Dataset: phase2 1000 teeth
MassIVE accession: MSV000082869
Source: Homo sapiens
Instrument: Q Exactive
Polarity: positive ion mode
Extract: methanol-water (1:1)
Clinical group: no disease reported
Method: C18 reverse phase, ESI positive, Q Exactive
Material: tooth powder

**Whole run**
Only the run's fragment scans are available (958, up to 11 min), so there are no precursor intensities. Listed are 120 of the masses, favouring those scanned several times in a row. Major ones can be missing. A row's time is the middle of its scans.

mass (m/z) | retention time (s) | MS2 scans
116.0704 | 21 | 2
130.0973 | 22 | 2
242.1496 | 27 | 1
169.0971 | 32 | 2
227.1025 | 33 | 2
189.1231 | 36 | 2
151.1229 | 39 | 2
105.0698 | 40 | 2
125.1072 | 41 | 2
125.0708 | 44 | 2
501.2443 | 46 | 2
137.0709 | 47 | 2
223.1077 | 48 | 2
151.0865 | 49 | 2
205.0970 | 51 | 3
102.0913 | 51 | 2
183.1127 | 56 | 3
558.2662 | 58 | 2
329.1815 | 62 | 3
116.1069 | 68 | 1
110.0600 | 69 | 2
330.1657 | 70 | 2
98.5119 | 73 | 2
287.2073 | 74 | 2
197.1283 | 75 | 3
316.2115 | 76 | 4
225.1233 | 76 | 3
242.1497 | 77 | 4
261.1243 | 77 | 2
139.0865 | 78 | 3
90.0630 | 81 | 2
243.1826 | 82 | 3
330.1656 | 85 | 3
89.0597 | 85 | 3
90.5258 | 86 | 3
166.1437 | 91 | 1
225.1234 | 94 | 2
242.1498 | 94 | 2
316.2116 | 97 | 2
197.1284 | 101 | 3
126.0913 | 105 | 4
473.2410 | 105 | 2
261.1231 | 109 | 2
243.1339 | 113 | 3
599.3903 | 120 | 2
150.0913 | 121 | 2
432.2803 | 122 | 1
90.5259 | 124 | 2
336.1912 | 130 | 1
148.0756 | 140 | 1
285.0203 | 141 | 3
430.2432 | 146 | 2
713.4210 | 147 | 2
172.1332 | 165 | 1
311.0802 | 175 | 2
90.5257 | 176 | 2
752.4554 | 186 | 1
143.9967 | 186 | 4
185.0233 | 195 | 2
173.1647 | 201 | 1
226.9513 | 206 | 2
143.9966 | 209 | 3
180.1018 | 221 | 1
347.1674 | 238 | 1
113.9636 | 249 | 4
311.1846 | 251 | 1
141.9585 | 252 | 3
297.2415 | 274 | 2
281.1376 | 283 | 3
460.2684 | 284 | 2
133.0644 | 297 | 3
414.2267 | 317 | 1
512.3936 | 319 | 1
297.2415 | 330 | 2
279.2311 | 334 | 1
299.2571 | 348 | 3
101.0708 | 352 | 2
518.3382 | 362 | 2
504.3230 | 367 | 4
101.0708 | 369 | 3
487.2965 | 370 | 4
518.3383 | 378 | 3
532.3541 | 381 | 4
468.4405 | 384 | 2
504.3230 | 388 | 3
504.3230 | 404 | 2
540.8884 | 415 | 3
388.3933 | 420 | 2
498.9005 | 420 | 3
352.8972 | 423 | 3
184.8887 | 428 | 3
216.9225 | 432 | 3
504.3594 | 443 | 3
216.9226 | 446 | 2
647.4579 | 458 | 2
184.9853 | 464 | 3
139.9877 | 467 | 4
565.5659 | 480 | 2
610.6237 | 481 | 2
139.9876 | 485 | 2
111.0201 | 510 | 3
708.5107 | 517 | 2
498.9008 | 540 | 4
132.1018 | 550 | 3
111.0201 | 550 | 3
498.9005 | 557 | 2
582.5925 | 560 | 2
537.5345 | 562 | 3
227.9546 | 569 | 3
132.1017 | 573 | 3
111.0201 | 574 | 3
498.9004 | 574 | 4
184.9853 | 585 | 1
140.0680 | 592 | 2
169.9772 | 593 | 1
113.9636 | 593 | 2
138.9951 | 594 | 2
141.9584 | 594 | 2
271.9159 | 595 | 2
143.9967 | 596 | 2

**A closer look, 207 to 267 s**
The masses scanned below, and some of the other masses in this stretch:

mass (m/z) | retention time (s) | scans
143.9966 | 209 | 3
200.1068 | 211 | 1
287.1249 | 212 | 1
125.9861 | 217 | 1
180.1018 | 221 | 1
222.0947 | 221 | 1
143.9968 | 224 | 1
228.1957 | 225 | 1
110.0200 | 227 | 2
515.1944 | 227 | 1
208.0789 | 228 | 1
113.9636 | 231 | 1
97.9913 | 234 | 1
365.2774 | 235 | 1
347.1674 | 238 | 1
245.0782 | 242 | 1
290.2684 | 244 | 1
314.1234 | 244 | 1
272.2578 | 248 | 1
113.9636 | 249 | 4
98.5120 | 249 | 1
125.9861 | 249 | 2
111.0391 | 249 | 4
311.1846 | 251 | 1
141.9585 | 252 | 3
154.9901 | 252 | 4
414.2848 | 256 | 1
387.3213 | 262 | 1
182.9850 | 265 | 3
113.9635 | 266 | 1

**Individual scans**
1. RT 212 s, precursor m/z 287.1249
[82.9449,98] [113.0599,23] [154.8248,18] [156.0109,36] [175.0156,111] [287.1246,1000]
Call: Composition C15H20NaO4+; not identified further. This scan alone may not settle the call.

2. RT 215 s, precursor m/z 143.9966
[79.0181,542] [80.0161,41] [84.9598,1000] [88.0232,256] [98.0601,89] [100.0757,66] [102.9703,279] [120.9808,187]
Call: Reads as calcium adduct ion (CaC3H6NO3+).

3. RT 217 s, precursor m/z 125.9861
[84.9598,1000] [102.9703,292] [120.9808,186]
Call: Reads as calcium adduct ion (CaC3H4NO2+).

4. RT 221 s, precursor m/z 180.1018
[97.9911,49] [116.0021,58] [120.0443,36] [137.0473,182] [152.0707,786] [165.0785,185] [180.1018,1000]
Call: Tentatively ethyl 4-(methylamino)benzoate, CCOC(=O)c1ccc(NC)cc1 (C10H13NO2, [M+H]+).
Peak formulas, by exact mass:
- 180.1018 C10H14NO2+ precursor
- 165.0785 C9H11NO2+•
- 152.0707 C8H10NO2+ (loss of C2H4)
- 137.0473 C7H7NO2+•
- 120.0443 C7H6NO+ (loss of C3H8O)
Possible structures for C10H13NO2 [M+H]+ (probability):
- ethyl 4-(methylamino)benzoate, CCOC(=O)c1ccc(NC)cc1 54%
- not listed 46%

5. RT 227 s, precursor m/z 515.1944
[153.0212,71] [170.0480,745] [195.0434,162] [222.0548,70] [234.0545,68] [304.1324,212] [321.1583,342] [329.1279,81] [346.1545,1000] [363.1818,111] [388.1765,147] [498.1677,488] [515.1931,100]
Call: Tentatively NC(=NCCCCCCNc1ncnc(Nc2ccc(Cl)cc2)n1)N=C(N)Nc1ccc(Cl)cc1 (C23H28Cl2N10, [M+H]+).
Peak formulas, by exact mass:
- 515.1931 C23H29Cl2N10+ precursor
- 498.1677 C23H26Cl2N9+ (loss of NH3)
- 388.1765 C17H23ClN9+ (loss of C6H6ClN)
- 363.1818 C16H24ClN8+ (loss of C7H5ClN2)
- 304.1324 C15H19ClN5+
- 234.0545 C10H9ClN5+
- 195.0434 C8H8ClN4+
- 170.0480 C7H9ClN3+
- 153.0212 C7H6ClN2+
Possible structures for C23H28Cl2N10 [M+H]+ (probability):
- NC(=NCCCCCCNc1ncnc(Nc2ccc(Cl)cc2)n1)N=C(N)Nc1ccc(Cl)cc1 54%
- not listed 46%

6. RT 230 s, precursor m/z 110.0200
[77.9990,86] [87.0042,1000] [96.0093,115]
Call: Reads as inorganic or metal-containing ion.

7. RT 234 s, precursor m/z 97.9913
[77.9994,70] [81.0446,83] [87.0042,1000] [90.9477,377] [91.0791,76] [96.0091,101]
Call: Reads as magnesium adduct ion (MgC2H4NS+). This scan alone may not settle the call.

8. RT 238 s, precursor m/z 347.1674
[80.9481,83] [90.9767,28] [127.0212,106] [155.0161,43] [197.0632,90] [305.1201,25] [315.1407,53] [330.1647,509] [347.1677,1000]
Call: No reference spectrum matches. Ranked ion formulas (unconfirmed): C20H27O3S+ 0.30. Precursor loses CH4O to 315.1407.

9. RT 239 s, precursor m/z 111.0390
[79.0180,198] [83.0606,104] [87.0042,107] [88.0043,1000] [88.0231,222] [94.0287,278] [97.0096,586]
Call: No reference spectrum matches. No formula scored well.

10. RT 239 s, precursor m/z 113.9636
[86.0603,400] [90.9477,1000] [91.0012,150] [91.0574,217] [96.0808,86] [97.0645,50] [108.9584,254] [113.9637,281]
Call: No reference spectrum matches. No formula scored well.

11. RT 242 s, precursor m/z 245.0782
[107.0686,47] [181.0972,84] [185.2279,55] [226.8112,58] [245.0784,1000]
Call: Best ion formula, uncertain: C12H14NaO4+.

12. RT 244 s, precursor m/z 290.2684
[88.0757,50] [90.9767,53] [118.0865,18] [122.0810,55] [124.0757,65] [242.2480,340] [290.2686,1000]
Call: Likely formula C16H35NO3 ([M+H]+, ion C16H36NO3+).
Peak formulas, by exact mass:
- 290.2686 C16H36NO3+ precursor
- 242.2480 C15H32NO+ (loss of CH4O2)
- 122.0810 C4H12NO3+ (loss of C12H24)
- 118.0865 C5H12NO2+ (loss of C11H24O)
- 88.0757 C4H10NO+
Possible structures for C16H35NO3 [M+H]+ (probability):
- N,N-bis(2-hydroxyethyl)dodecan-1-amine oxide, CCCCCCCCCCCC[N+]([O-])(CCO)CCO 46%
- not listed 54%

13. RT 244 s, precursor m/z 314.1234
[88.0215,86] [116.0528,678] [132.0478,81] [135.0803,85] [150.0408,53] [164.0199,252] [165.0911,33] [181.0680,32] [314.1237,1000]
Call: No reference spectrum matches. Ranked ion formulas (unconfirmed): C15H24NO2S2+ 0.66. The first would be C15H23NO2S2 as [M+H]+. If C15H24NO2S2+: peaks explained: 181.0680 C10H13OS+, 165.0911 C10H13O2+, 164.0199 C5H10NOS2+, 150.0408 C5H12NS2+, 135.0803 C9H11O+, 132.0478 C5H10NOS+, 116.0528 C5H10NS+, 88.0215 C3H6NS+.

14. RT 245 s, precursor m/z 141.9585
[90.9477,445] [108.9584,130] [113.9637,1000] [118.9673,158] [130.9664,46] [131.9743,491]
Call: Reads as inorganic or metal-containing ion.

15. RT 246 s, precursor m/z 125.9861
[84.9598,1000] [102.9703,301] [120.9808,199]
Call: Reads as calcium adduct ion (CaC3H4NO2+).

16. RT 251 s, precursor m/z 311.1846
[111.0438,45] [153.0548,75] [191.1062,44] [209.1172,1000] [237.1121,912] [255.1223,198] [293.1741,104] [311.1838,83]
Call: Likely formula C17H26O5 ([M+H]+, ion C17H27O5+).
Peak formulas, by exact mass:
- 311.1838 C17H27O5+ precursor
- 293.1741 C17H25O4+ (loss of H2O)
- 255.1223 C13H19O5+ (loss of C4H8)
- 237.1121 C13H17O4+ (loss of C4H10O)
- 209.1172 C12H17O3+ (loss of C5H10O2)
- 191.1062 C12H15O2+ (loss of C5H12O3)
- 153.0548 C8H9O3+ (loss of C9H18O2)
- 111.0438 C6H7O2+

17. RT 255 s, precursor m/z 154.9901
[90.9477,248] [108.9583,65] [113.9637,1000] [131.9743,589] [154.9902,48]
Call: Reads as inorganic or metal-containing ion.

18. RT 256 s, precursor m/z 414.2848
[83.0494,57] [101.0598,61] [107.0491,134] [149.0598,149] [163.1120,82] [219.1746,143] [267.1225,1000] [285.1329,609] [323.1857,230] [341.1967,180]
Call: Composition C22H40NO6+; not identified further. Much of the strong signal is not assigned to this ion.

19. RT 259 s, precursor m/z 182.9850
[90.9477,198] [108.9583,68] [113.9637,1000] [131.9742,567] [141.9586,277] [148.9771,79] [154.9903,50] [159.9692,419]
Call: Reads as iron adduct ion (FeC5H7N2O2+).

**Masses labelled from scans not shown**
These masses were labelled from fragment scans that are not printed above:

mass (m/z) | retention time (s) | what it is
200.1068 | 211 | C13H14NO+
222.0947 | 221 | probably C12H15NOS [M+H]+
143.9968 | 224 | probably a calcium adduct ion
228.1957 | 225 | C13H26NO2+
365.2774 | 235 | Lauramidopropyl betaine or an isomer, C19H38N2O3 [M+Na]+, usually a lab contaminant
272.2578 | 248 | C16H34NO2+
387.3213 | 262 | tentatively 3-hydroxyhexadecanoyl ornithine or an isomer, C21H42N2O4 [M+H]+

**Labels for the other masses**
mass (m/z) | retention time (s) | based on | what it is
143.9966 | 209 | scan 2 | probably a calcium adduct ion
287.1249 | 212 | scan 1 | probably C15H20NaO4+
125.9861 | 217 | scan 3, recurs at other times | probably a calcium adduct ion (perhaps background, or a peak's tail)
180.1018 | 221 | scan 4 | tentatively ethyl 4-(methylamino)benzoate, C10H13NO2 [M+H]+
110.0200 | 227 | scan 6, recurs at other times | probably an inorganic or metal-containing ion (perhaps background, or a peak's tail)
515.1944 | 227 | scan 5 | tentatively NC(=NCCCCCCNc1ncnc(Nc2ccc(Cl)cc2)n1)N=C(N)Nc1ccc(Cl)cc1, C23H28Cl2N10 [M+H]+
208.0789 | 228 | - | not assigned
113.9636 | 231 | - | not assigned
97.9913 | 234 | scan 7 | probably a magnesium adduct ion
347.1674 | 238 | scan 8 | not assigned
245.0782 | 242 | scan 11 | tentatively C12H14NaO4+
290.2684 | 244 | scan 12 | probably C16H35NO3 [M+H]+
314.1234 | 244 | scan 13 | not assigned
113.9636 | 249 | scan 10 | not assigned
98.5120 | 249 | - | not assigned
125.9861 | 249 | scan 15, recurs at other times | probably a calcium adduct ion (perhaps background, or a peak's tail)
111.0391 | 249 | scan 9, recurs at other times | not assigned (perhaps background, or a peak's tail)
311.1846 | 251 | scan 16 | probably C17H26O5 [M+H]+
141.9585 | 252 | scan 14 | probably an inorganic or metal-containing ion
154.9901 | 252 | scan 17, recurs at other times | probably an inorganic or metal-containing ion (perhaps background, or a peak's tail)
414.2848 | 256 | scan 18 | probably C22H40NO6+ (the spectrum may be mixed)
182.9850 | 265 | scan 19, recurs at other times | probably an iron adduct ion (perhaps background, or a peak's tail)
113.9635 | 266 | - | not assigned